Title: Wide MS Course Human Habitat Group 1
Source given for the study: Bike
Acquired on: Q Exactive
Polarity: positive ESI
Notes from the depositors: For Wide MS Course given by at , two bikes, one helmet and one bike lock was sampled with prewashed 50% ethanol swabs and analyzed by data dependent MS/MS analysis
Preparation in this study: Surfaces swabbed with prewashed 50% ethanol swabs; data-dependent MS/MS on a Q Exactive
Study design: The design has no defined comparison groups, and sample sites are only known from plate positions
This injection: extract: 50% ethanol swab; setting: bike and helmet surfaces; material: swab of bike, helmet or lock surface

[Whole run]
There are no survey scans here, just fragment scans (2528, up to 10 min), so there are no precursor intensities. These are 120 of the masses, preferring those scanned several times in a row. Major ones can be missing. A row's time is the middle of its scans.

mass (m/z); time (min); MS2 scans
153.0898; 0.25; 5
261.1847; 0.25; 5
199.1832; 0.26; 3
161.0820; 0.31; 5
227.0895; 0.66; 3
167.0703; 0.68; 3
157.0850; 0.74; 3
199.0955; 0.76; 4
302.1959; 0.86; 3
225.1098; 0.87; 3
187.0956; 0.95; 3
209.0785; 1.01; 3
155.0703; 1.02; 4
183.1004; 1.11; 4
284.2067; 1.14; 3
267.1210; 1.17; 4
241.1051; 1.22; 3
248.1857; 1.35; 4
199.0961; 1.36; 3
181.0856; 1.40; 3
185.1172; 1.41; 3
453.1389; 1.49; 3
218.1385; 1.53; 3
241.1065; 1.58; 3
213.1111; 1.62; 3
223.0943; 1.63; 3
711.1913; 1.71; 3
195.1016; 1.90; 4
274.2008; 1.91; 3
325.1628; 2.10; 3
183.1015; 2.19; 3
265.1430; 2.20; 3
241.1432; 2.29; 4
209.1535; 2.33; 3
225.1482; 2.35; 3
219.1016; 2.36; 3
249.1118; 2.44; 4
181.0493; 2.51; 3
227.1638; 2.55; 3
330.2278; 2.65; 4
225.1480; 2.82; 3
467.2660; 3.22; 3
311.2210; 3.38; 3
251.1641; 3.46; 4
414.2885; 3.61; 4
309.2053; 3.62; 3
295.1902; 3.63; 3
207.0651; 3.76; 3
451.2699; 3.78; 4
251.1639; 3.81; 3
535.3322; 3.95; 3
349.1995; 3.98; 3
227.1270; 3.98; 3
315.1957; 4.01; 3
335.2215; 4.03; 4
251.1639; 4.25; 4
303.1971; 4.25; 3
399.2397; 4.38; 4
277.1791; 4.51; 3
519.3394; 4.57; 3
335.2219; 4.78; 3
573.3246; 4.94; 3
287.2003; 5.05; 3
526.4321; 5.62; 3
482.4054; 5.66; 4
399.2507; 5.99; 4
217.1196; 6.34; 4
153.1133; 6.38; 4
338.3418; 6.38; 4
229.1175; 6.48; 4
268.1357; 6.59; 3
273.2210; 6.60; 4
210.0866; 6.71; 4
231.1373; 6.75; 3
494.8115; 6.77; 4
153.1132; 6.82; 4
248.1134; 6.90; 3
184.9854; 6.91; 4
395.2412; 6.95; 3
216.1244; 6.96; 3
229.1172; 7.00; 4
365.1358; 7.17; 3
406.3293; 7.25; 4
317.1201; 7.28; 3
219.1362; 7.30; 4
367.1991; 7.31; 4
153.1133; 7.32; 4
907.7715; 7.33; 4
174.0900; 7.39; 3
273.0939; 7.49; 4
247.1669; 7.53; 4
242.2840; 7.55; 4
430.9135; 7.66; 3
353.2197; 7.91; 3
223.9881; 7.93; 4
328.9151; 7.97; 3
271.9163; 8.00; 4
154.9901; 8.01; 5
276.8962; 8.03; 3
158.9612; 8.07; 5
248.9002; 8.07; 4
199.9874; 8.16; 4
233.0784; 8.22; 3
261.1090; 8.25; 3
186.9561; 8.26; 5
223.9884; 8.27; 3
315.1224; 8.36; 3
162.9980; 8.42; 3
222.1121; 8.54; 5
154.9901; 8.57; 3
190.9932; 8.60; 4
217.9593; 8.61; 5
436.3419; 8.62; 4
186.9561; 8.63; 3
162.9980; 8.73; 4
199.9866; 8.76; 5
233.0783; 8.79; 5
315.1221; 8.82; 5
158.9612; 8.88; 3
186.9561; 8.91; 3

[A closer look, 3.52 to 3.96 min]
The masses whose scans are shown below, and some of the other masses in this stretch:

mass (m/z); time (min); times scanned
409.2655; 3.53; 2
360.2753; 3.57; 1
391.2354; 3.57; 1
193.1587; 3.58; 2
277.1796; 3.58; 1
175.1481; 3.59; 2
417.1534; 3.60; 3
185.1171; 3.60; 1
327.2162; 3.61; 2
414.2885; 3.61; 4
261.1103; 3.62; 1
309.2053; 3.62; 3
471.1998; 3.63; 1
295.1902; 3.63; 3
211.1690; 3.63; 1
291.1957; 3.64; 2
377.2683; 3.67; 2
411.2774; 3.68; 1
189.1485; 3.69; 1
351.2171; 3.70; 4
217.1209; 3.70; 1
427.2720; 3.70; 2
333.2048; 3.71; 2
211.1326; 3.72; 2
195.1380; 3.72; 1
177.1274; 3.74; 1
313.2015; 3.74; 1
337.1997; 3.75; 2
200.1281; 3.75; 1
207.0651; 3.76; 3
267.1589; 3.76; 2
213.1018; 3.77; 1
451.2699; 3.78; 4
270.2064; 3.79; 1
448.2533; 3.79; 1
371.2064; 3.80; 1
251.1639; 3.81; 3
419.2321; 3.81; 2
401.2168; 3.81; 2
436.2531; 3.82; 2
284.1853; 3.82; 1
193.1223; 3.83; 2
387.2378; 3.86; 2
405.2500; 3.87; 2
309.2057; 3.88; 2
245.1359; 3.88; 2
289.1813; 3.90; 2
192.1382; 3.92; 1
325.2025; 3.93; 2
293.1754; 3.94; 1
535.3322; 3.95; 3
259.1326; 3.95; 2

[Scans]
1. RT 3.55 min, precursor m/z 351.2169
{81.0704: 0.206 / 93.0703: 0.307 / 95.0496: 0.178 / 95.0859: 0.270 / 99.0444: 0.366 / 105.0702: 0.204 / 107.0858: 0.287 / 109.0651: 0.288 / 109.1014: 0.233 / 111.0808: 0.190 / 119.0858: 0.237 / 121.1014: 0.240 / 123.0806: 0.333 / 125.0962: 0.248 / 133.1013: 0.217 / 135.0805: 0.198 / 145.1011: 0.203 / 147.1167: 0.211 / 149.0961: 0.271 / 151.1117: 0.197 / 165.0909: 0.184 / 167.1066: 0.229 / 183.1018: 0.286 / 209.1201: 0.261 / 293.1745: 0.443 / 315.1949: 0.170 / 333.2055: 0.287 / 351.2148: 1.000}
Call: Composition C20H31O5+; not identified further.
Assigned peaks: 81.0704 C6H9+ | 93.0703 C7H9+ | 95.0496 C6H7O+ | 95.0859 C7H11+ | 99.0444 C5H7O2+ | 105.0702 C8H9+ | 107.0858 C8H11+ | 109.0651 C7H9O+ | 109.1014 C8H13+ | 111.0808 C7H11O+ | 119.0858 C9H11+ | 145.1011 C11H13+ | 147.1167 C11H15+ | 151.1117 C10H15O+ | 165.0909 C10H13O2+ | 167.1066 C10H15O2+ | 183.1018 C10H15O3+ | 293.1745 C17H25O4+ | 315.1949 C20H27O3+ | 333.2055 C20H29O4+ | 351.2148 precursor

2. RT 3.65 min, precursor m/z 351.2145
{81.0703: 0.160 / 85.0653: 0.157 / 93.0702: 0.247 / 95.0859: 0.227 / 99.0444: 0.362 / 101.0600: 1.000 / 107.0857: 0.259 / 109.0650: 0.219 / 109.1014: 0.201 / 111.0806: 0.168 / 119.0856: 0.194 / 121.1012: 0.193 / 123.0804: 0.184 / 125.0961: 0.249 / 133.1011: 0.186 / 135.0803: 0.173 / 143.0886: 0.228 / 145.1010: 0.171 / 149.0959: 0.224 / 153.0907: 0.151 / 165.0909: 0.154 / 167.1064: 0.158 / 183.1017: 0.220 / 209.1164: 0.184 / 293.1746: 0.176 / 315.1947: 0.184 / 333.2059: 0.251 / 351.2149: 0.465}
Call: Composition C20H31O5+; not identified further.
Assigned peaks: 81.0703 C6H9+ | 85.0653 C5H9O+ | 93.0702 C7H9+ | 95.0859 C7H11+ | 99.0444 C5H7O2+ | 101.0600 C5H9O2+ | 107.0857 C8H11+ | 109.0650 C7H9O+ | 109.1014 C8H13+ | 111.0806 C7H11O+ | 119.0856 C9H11+ | 145.1010 C11H13+ | 153.0907 C9H13O2+ | 165.0909 C10H13O2+ | 167.1064 C10H15O2+ | 183.1017 C10H15O3+ | 209.1164 C12H17O3+ | 293.1746 C17H25O4+ | 315.1947 C20H27O3+ | 333.2059 C20H29O4+ | 351.2149 precursor

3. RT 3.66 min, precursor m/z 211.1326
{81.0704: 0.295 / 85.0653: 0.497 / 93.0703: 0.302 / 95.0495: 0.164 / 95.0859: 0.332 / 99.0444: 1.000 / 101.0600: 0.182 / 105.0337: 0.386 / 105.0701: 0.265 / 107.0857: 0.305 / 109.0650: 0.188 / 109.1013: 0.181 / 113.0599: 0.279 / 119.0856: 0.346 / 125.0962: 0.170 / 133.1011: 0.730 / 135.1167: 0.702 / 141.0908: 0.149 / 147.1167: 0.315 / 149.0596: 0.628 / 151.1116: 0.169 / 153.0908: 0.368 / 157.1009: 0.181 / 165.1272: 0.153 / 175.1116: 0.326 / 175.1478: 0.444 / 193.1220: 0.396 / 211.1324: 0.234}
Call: Composition C12H19O3+; not identified further.
Assigned peaks: 81.0704 C6H9+ | 85.0653 C5H9O+ | 93.0703 C7H9+ | 95.0495 C6H7O+ | 95.0859 C7H11+ | 99.0444 C5H7O2+ | 101.0600 C5H9O2+ | 105.0337 C7H5O+ | 105.0701 C8H9+ | 107.0857 C8H11+ | 109.0650 C7H9O+ | 109.1013 C8H13+ | 113.0599 C6H9O2+ | 119.0856 C9H11+ | 135.1167 C10H15+ | 141.0908 C8H13O2+ | 147.1167 C11H15+ | 149.0596 C9H9O2+ | 151.1116 C10H15O+ | 153.0908 C9H13O2+ | 157.1009 C12H13+ | 165.1272 C11H17O+ | 175.1116 C12H15O+ | 193.1220 C12H17O2+ | 211.1324 precursor

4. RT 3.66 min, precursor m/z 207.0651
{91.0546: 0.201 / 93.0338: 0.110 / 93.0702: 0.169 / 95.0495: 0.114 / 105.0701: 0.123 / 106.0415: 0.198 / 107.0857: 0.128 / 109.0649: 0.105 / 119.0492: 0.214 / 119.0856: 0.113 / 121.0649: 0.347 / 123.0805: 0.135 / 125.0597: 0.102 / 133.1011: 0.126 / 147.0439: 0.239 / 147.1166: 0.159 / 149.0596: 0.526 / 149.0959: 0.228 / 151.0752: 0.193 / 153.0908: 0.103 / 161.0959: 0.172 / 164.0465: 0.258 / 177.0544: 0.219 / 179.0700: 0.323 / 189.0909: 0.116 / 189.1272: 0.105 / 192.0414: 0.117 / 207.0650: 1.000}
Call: Composition C11H11O4+; not identified further.
Assigned peaks: 91.0546 C7H7+ | 93.0338 C6H5O+ | 93.0702 C7H9+ | 95.0495 C6H7O+ | 105.0701 C8H9+ | 106.0415 C7H6O+• | 107.0857 C8H11+ | 109.0649 C7H9O+ | 119.0492 C8H7O+ | 119.0856 C9H11+ | 121.0649 C8H9O+ | 125.0597 C7H9O2+ | 147.0439 C9H7O2+ | 149.0596 C9H9O2+ | 151.0752 C9H11O2+ | 164.0465 C9H8O3+• | 177.0544 C10H9O3+ | 179.0700 C10H11O3+ | 192.0414 C10H8O4+• | 207.0650 precursor

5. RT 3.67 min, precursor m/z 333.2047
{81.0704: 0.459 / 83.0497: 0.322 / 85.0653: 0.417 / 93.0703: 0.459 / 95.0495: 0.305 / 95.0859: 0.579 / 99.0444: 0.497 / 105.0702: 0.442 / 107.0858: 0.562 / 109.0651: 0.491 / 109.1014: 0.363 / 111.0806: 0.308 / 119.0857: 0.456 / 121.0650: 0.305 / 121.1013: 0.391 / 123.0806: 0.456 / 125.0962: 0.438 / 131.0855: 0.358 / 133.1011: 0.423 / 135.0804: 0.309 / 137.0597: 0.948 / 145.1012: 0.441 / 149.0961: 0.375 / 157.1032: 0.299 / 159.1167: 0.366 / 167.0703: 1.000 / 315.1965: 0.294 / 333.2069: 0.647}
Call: Tentative composition C20H29O4+.
Assigned peaks: 81.0704 C6H9+ | 83.0497 C5H7O+ | 85.0653 C5H9O+ | 93.0703 C7H9+ | 95.0495 C6H7O+ | 95.0859 C7H11+ | 99.0444 C5H7O2+ | 105.0702 C8H9+ | 107.0858 C8H11+ | 109.0651 C7H9O+ | 109.1014 C8H13+ | 111.0806 C7H11O+ | 119.0857 C9H11+ | 121.0650 C8H9O+ | 131.0855 C10H11+ | 137.0597 C8H9O2+ | 145.1012 C11H13+ | 159.1167 C12H15+ | 167.0703 C9H11O3+ | 315.1965 C20H27O3+ | 333.2069 precursor

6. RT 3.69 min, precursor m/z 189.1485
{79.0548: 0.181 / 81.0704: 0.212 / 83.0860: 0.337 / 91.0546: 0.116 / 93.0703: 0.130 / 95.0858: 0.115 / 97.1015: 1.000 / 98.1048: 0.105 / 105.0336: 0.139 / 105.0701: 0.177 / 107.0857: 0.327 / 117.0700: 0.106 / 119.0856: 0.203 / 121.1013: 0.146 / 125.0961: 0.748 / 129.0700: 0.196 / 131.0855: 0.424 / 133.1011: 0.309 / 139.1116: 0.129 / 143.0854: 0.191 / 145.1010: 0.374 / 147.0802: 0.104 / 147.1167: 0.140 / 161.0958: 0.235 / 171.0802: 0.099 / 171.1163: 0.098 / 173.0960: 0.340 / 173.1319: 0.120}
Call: Tentative composition C10H21O3+.
Assigned peaks: 79.0548 C6H7+ | 81.0704 C6H9+ | 83.0860 C6H11+ | 91.0546 C7H7+ | 93.0703 C7H9+ | 95.0858 C7H11+ | 97.1015 C7H13+ | 105.0701 C8H9+ | 107.0857 C8H11+ | 119.0856 C9H11+ | 139.1116 C9H15O+

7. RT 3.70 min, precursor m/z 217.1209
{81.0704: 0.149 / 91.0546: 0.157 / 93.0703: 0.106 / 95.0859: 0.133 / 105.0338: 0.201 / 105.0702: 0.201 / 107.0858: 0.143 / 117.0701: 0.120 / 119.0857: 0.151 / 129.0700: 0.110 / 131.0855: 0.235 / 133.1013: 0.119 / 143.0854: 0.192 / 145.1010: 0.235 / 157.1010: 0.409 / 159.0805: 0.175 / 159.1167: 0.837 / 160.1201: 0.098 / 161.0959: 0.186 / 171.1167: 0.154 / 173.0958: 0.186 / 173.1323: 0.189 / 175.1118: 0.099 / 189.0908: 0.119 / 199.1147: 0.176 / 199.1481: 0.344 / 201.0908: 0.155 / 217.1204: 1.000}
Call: Mass differences fit C2H4 to 189.0908, CO2 to 173.1323, CH2O2 to 171.1167, C2H4O2 to 157.1010. By mass alone: 173.1323 C13H17+, 171.1167 C13H15+, 159.1167 C12H15+, 157.1010 C12H13+, 145.1010 C11H13+, 143.0854 C11H11+, 131.0855 C10H11+, 129.0700 C10H9+, 119.0857 C9H11+, 117.0701 C9H9+, 107.0858 C8H11+, 105.0702 C8H9+, 95.0859 C7H11+, 93.0703 C7H9+, 91.0546 C7H7+, 81.0704 C6H9+. Commonly read as 91.0546 (benzyl or tropylium), though other structures fit. No formula scored well. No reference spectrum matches.

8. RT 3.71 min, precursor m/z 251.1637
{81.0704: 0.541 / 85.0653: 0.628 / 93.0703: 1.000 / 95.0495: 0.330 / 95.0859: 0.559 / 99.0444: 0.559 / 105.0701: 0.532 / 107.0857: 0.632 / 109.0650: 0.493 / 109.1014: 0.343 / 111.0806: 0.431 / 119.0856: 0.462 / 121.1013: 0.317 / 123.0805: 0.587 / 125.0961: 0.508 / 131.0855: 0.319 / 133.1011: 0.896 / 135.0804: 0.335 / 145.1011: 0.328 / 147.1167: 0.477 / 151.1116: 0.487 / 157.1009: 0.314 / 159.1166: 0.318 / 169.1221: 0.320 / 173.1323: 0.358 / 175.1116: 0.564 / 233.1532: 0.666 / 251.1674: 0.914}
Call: Level 3: related to the [M+H-2H2O]+ ion of 5-hydroxyculmorin, CC1(C)C(O)CCC2(C)C3C(O)CC2(C)C(O)C31, with +O2 (+31.9898 Da). That gives C15H23O3+. Treat the relationship as a lead only.
Assigned peaks: 81.0704 C6H9+ | 85.0653 C5H9O+ | 93.0703 C7H9+ | 95.0859 C7H11+ | 99.0444 C5H7O2+ | 105.0701 C8H9+ | 107.0857 C8H11+ | 109.0650 C7H9O+ | 109.1014 C8H13+ | 111.0806 C7H11O+ | 119.0856 C9H11+ | 131.0855 C10H11+ | 145.1011 C11H13+ | 147.1167 C11H15+ | 159.1166 C12H15+ | 169.1221 C10H17O2+ | 173.1323 C13H17+ | 233.1532 C15H21O2+

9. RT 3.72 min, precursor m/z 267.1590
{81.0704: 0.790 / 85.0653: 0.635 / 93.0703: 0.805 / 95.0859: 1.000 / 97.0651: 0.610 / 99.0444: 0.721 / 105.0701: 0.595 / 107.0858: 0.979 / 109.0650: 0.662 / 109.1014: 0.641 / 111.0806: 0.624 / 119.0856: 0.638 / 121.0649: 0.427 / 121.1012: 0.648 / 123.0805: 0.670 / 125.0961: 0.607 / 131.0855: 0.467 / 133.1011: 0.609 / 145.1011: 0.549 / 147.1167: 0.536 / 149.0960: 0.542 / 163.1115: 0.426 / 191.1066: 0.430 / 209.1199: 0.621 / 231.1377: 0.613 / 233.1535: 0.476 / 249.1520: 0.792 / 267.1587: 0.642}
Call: Tentative composition C15H23O4+.
Assigned peaks: 81.0704 C6H9+ | 85.0653 C5H9O+ | 93.0703 C7H9+ | 95.0859 C7H11+ | 97.0651 C6H9O+ | 99.0444 C5H7O2+ | 105.0701 C8H9+ | 107.0858 C8H11+ | 109.0650 C7H9O+ | 109.1014 C8H13+ | 111.0806 C7H11O+ | 119.0856 C9H11+ | 121.0649 C8H9O+ | 131.0855 C10H11+ | 145.1011 C11H13+ | 147.1167 C11H15+ | 163.1115 C11H15O+ | 191.1066 C12H15O2+ | 231.1377 C15H19O2+ | 267.1587 precursor

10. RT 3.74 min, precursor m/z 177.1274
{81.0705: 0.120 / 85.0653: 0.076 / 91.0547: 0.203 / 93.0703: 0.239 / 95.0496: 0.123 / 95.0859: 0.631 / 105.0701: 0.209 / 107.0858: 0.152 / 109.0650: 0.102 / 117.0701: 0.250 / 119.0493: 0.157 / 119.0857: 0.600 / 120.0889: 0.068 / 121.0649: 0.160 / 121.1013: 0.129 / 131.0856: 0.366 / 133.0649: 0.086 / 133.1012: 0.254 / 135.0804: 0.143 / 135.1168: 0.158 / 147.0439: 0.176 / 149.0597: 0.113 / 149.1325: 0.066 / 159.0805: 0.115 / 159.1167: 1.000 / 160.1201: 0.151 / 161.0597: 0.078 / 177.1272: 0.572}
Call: Composition C12H17O+; not identified further.
Assigned peaks: 81.0705 C6H9+ | 85.0653 C5H9O+ | 91.0547 C7H7+ | 93.0703 C7H9+ | 95.0496 C6H7O+ | 95.0859 C7H11+ | 105.0701 C8H9+ | 107.0858 C8H11+ | 109.0650 C7H9O+ | 117.0701 C9H9+ | 119.0493 C8H7O+ | 119.0857 C9H11+ | 121.0649 C8H9O+ | 131.0856 C10H11+ | 133.0649 C9H9O+ | 135.1168 C10H15+ | 149.1325 C11H17+ | 159.1167 C12H15+ | 177.1272 precursor

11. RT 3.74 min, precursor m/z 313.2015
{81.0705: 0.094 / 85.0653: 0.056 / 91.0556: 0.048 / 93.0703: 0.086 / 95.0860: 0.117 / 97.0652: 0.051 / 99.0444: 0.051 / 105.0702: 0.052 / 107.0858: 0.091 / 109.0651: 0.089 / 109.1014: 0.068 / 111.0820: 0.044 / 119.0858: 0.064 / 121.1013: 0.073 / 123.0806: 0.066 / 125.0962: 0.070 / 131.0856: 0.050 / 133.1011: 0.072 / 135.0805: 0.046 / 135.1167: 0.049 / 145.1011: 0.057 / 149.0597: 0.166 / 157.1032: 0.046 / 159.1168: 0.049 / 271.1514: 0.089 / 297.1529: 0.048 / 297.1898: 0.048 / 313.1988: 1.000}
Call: By mass alone: 135.1167 C10H15+, 119.0858 C9H11+, 109.1014 C8H13+, 109.0651 C7H9O+, 107.0858 C8H11+, 105.0702 C8H9+, 99.0444 C5H7O2+, 97.0652 C6H9O+, 95.0860 C7H11+, 93.0703 C7H9+, 85.0653 C5H9O+, 81.0705 C6H9+. No formula scored well. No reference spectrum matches.

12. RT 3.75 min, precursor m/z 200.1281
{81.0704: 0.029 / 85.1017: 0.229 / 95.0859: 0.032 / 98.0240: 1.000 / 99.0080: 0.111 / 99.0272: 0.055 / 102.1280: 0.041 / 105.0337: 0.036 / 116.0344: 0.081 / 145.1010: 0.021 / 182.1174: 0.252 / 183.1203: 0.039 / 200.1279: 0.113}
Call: Composition C10H18NO3+; not identified further. Class: Fatty Acyls.
Assigned peaks: 85.1017 C6H13+ | 98.0240 C4H4NO2+ | 99.0080 C4H3O3+ | 102.1280 C6H16N+ | 116.0344 C4H6NO3+ | 182.1174 C10H16NO2+ | 200.1279 precursor

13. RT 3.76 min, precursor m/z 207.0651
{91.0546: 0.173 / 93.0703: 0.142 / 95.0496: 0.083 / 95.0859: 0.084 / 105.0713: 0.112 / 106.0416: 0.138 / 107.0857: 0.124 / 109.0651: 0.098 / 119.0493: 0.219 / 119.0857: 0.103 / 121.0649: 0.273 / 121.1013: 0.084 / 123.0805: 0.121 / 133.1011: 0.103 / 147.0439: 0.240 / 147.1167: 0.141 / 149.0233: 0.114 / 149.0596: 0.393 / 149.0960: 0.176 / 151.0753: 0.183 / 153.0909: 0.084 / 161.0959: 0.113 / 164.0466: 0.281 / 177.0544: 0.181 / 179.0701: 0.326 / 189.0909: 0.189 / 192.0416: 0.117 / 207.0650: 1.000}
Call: Composition C11H11O4+; not identified further.
Assigned peaks: 91.0546 C7H7+ | 93.0703 C7H9+ | 95.0496 C6H7O+ | 106.0416 C7H6O+• | 107.0857 C8H11+ | 109.0651 C7H9O+ | 119.0493 C8H7O+ | 119.0857 C9H11+ | 121.0649 C8H9O+ | 147.0439 C9H7O2+ | 149.0233 C8H5O3+ | 149.0596 C9H9O2+ | 151.0753 C9H11O2+ | 164.0466 C9H8O3+• | 177.0544 C10H9O3+ | 179.0701 C10H11O3+ | 192.0416 C10H8O4+• | 207.0650 precursor

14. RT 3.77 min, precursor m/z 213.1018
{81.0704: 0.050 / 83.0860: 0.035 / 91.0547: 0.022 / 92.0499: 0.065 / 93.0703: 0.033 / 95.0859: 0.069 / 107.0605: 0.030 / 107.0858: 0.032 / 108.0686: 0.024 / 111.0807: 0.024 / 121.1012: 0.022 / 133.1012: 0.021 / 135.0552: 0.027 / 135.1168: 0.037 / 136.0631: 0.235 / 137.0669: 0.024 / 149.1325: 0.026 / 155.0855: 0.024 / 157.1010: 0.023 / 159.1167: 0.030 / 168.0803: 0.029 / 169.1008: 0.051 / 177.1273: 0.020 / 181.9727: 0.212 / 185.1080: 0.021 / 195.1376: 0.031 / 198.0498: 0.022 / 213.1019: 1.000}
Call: [M+H]+ of C13H12N2O; best candidate, uncertain: N-(4-anilinophenyl)formamide, O=CNc1ccc(Nc2ccccc2)cc1.

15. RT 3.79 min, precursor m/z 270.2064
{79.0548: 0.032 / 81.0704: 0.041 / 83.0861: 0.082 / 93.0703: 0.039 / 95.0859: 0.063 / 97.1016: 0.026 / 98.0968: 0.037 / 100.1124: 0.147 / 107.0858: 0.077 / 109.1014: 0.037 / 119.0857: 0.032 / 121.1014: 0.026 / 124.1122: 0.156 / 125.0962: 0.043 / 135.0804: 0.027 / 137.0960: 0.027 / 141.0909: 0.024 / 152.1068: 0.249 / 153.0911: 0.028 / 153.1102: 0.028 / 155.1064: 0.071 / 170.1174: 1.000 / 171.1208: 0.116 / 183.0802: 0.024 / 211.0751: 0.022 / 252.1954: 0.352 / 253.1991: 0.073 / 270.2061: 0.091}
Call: Likely formula C15H27NO3 ([M+H]+, ion C15H28NO3+).
Assigned peaks: 81.0704 C6H9+ | 83.0861 C6H11+ | 95.0859 C7H11+ | 100.1124 C6H14N+ | 107.0858 C8H11+ | 124.1122 C8H14N+ | 152.1068 C9H14NO+ | 155.1064 C9H15O2+ | 170.1174 C9H16NO2+ | 252.1954 C15H26NO2+ | 270.2061 precursor

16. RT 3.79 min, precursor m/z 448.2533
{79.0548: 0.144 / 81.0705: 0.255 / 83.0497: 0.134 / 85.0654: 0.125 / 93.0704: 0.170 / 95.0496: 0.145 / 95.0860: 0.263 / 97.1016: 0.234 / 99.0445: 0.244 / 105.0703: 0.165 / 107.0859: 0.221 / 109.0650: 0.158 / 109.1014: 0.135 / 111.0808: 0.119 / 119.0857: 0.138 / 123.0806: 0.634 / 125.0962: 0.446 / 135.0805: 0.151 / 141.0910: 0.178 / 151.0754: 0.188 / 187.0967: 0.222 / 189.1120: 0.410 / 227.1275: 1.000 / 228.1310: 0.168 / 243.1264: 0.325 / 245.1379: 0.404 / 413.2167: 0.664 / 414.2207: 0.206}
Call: Composition C21H38NO9+; not identified further.
Assigned peaks: 79.0548 C6H7+ | 81.0705 C6H9+ | 83.0497 C5H7O+ | 85.0654 C5H9O+ | 93.0704 C7H9+ | 95.0496 C6H7O+ | 95.0860 C7H11+ | 97.1016 C7H13+ | 99.0445 C5H7O2+ | 105.0703 C8H9+ | 107.0859 C8H11+ | 109.0650 C7H9O+ | 109.1014 C8H13+ | 111.0808 C7H11O+ | 119.0857 C9H11+ | 141.0910 C8H13O2+ | 151.0754 C9H11O2+ | 187.0967 C9H15O4+ | 189.1120 C9H17O4+ | 227.1275 C12H19O4+ | 243.1264 C15H17NO2+• | 245.1379 C12H21O5+ | 413.2167 C21H33O8+

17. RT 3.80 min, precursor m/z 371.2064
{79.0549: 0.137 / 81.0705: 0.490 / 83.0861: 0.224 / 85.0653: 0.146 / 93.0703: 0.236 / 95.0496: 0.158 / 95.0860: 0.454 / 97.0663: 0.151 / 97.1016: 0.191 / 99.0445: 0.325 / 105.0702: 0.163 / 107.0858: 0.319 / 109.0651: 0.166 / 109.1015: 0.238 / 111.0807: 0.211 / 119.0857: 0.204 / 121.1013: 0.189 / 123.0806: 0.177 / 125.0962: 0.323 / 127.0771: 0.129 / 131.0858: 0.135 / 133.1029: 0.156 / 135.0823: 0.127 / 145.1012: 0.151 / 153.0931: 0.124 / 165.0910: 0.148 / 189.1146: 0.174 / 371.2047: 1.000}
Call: Level 4: C19H30O7 | [M+H]+.
Assigned peaks: 79.0549 C6H7+ | 81.0705 C6H9+ | 83.0861 C6H11+ | 85.0653 C5H9O+ | 93.0703 C7H9+ | 95.0496 C6H7O+ | 95.0860 C7H11+ | 97.1016 C7H13+ | 99.0445 C5H7O2+ | 105.0702 C8H9+ | 107.0858 C8H11+ | 109.0651 C7H9O+ | 109.1015 C8H13+ | 111.0807 C7H11O+ | 119.0857 C9H11+ | 131.0858 C10H11+ | 145.1012 C11H13+ | 165.0910 C10H13O2+ | 371.2047 precursor

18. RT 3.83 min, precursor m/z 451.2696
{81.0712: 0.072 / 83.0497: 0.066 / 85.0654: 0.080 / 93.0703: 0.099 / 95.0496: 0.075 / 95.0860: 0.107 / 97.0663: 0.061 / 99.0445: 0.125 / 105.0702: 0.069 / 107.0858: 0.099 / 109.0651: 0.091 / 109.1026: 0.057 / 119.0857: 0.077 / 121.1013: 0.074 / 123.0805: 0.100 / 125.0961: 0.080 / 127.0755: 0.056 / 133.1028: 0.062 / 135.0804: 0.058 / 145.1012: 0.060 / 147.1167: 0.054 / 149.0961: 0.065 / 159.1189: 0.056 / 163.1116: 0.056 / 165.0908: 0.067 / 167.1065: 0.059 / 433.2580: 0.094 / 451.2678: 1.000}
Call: Level 4: C25H38O7 | [M+H]+.
Assigned peaks: 83.0497 C5H7O+ | 85.0654 C5H9O+ | 93.0703 C7H9+ | 95.0496 C6H7O+ | 95.0860 C7H11+ | 99.0445 C5H7O2+ | 105.0702 C8H9+ | 107.0858 C8H11+ | 109.0651 C7H9O+ | 119.0857 C9H11+ | 127.0755 C7H11O2+ | 145.1012 C11H13+ | 147.1167 C11H15+ | 163.1116 C11H15O+ | 165.0908 C10H13O2+ | 167.1065 C10H15O2+ | 433.2580 C25H37O6+ | 451.2678 precursor

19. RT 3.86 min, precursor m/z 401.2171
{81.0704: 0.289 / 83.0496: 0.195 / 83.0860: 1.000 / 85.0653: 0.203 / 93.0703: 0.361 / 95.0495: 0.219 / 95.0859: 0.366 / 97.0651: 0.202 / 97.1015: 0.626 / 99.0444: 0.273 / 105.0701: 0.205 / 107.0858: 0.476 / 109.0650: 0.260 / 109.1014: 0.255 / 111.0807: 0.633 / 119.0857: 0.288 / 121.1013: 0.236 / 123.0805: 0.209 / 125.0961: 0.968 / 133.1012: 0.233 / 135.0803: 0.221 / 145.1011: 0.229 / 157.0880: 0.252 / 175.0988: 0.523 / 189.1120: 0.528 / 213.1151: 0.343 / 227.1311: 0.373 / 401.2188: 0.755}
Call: Tentatively (AA-BD)2 cylic, O=C1CCCCC(=O)OCCCCOC(=O)CCCCC(=O)OCCCCO1 or a related isomer (C20H32O8, [M+H]+). This scan alone may not settle the call.
Ranked candidates: (AA-BD)2 cylic, O=C1CCCCC(=O)OCCCCOC(=O)CCCCC(=O)OCCCCO1 as [M+H]+ 0.40 | (AA-BD)2 linear, O=C(O)CCCCC(=O)OCCCCOC(=O)CCCCC(=O)OCCCCO as [M+H-H2O]+ 0.03 | other 0.57
Assigned peaks: 81.0704 C6H9+ | 83.0496 C5H7O+ | 83.0860 C6H11+ | 85.0653 C5H9O+ | 93.0703 C7H9+ | 95.0495 C6H7O+ | 95.0859 C7H11+ | 97.0651 C6H9O+ | 97.1015 C7H13+ | 99.0444 C5H7O2+ | 105.0701 C8H9+ | 107.0858 C8H11+ | 109.0650 C7H9O+ | 109.1014 C8H13+ | 111.0807 C7H11O+ | 119.0857 C9H11+ | 145.1011 C11H13+ | 189.1120 C9H17O4+ | 401.2188 precursor

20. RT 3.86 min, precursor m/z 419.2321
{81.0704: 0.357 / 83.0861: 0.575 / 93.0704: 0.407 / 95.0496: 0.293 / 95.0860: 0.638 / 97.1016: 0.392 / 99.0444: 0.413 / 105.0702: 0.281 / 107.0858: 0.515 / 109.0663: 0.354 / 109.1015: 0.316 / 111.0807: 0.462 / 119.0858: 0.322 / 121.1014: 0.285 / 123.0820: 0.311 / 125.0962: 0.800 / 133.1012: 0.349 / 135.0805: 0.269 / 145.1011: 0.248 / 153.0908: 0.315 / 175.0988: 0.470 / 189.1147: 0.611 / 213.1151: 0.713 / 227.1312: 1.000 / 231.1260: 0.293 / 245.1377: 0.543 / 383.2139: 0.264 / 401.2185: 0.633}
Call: Ranked ion formulas (unconfirmed): C26H31N2O3+, score 0.87. The first would be C26H30N2O3 as [M+H]+. If C26H31N2O3+: fragments: 153.0908 C9H13O2+, 145.1011 C11H13+, 119.0858 C9H11+, 111.0807 C7H11O+, 109.1015 C8H13+, 107.0858 C8H11+, 105.0702 C8H9+, 99.0444 C5H7O2+, 97.1016 C7H13+, 95.0860 C7H11+, 95.0496 C6H7O+, 93.0704 C7H9+, 83.0861 C6H11+, 81.0704 C6H9+. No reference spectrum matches.

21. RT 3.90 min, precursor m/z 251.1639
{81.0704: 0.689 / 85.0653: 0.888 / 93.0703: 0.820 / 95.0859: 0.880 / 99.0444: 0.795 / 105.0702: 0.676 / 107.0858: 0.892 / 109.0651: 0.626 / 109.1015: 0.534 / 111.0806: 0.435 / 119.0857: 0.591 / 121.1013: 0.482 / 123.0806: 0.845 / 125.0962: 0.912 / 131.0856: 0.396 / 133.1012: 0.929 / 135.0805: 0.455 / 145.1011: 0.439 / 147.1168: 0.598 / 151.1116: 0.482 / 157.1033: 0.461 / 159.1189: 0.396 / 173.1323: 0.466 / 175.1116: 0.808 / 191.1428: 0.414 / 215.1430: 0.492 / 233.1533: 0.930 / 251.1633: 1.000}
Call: Level 3: related to the [M+H-H2O]+ ion of 5-hydroxyculmorin, CC1(C)C(O)CCC2(C)C3C(O)CC2(C)C(O)C31, with +O -H2 (+13.9793 Da). That gives C15H23O3+. The formula is firmer than the structure.
Assigned peaks: 81.0704 C6H9+ | 85.0653 C5H9O+ | 93.0703 C7H9+ | 95.0859 C7H11+ | 99.0444 C5H7O2+ | 105.0702 C8H9+ | 107.0858 C8H11+ | 109.0651 C7H9O+ | 109.1015 C8H13+ | 111.0806 C7H11O+ | 119.0857 C9H11+ | 131.0856 C10H11+ | 145.1011 C11H13+ | 147.1168 C11H15+ | 151.1116 C10H15O+ | 173.1323 C13H17+ | 175.1116 C12H15O+ | 191.1428 C13H19O+ | 215.1430 C15H19O+ | 233.1533 C15H21O2+ | 251.1633 precursor

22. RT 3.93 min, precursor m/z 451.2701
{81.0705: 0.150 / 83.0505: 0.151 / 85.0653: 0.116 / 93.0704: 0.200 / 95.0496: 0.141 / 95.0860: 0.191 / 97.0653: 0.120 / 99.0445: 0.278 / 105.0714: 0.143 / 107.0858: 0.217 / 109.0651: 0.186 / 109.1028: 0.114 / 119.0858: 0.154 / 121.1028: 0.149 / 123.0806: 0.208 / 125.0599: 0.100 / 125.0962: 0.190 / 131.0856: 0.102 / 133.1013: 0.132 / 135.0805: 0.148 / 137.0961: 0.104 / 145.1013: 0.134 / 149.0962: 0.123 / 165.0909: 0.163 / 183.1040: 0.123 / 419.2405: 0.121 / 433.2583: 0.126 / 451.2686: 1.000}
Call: C25H39O7+ fits the precursor's mass; [M+H]+ of C25H38O7. Structure not assigned.
Assigned peaks: 81.0705 C6H9+ | 85.0653 C5H9O+ | 93.0704 C7H9+ | 95.0496 C6H7O+ | 95.0860 C7H11+ | 97.0653 C6H9O+ | 99.0445 C5H7O2+ | 107.0858 C8H11+ | 109.0651 C7H9O+ | 119.0858 C9H11+ | 125.0599 C7H9O2+ | 131.0856 C10H11+ | 137.0961 C9H13O+ | 145.1013 C11H13+ | 165.0909 C10H13O2+ | 433.2583 C25H37O6+ | 451.2686 precursor

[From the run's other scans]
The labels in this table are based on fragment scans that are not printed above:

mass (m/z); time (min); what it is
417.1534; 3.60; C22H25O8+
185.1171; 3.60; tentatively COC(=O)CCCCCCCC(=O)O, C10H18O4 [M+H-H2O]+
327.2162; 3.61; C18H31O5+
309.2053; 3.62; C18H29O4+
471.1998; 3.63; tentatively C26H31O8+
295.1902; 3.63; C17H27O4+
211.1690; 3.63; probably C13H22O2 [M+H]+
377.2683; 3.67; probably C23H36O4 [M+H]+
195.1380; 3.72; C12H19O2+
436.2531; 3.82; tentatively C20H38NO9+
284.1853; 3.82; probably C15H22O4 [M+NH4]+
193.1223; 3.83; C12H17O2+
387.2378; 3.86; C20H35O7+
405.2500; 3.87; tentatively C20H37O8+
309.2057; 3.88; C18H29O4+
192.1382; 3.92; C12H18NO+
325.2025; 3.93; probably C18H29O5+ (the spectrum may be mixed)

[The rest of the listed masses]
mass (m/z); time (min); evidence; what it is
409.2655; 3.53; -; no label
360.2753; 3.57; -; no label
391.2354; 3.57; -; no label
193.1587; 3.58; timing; probably [M+H-H2O]+ of the molecule that gives 211.1690 (C13H22O2)
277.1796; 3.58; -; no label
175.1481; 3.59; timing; probably [M+H-2H2O]+ of the molecule that gives 211.1690 (C13H22O2)
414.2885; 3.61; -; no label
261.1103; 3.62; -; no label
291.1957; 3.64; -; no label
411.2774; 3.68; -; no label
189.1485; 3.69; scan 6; tentatively C10H21O3+
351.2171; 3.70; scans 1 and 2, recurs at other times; C20H31O5+ (perhaps background, or a peak's tail)
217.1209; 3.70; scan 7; no label
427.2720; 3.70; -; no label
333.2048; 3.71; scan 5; tentatively C20H29O4+
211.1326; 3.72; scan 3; C12H19O3+
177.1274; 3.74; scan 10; C12H17O+
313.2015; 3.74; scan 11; no label
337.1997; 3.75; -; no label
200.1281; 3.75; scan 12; C10H18NO3+
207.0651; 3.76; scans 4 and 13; C11H11O4+
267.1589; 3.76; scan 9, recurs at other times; tentatively C15H23O4+ (perhaps background, or a peak's tail)
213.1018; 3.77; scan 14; tentatively N-(4-anilinophenyl)formamide, C13H12N2O [M+H]+, usually a lab contaminant
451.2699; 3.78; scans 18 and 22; probably C25H38O7 [M+H]+
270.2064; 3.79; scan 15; probably C15H27NO3 [M+H]+
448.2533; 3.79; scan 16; C21H38NO9+
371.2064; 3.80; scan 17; probably C19H30O7 [M+H]+
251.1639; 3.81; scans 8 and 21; C15H23O3+
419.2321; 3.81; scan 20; no label
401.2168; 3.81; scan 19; tentatively (AA-BD)2 cylic or an isomer, C20H32O8 [M+H]+, usually a lab contaminant
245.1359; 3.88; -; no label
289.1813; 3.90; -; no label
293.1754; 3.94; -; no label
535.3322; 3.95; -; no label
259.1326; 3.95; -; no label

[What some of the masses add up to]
- At 3.63 min, 3 masses probably come from one molecule, C13H22O2: 211.1690 [M+H]+, 193.1587 [M+H-H2O]+ and 175.1481 [M+H-2H2O]+.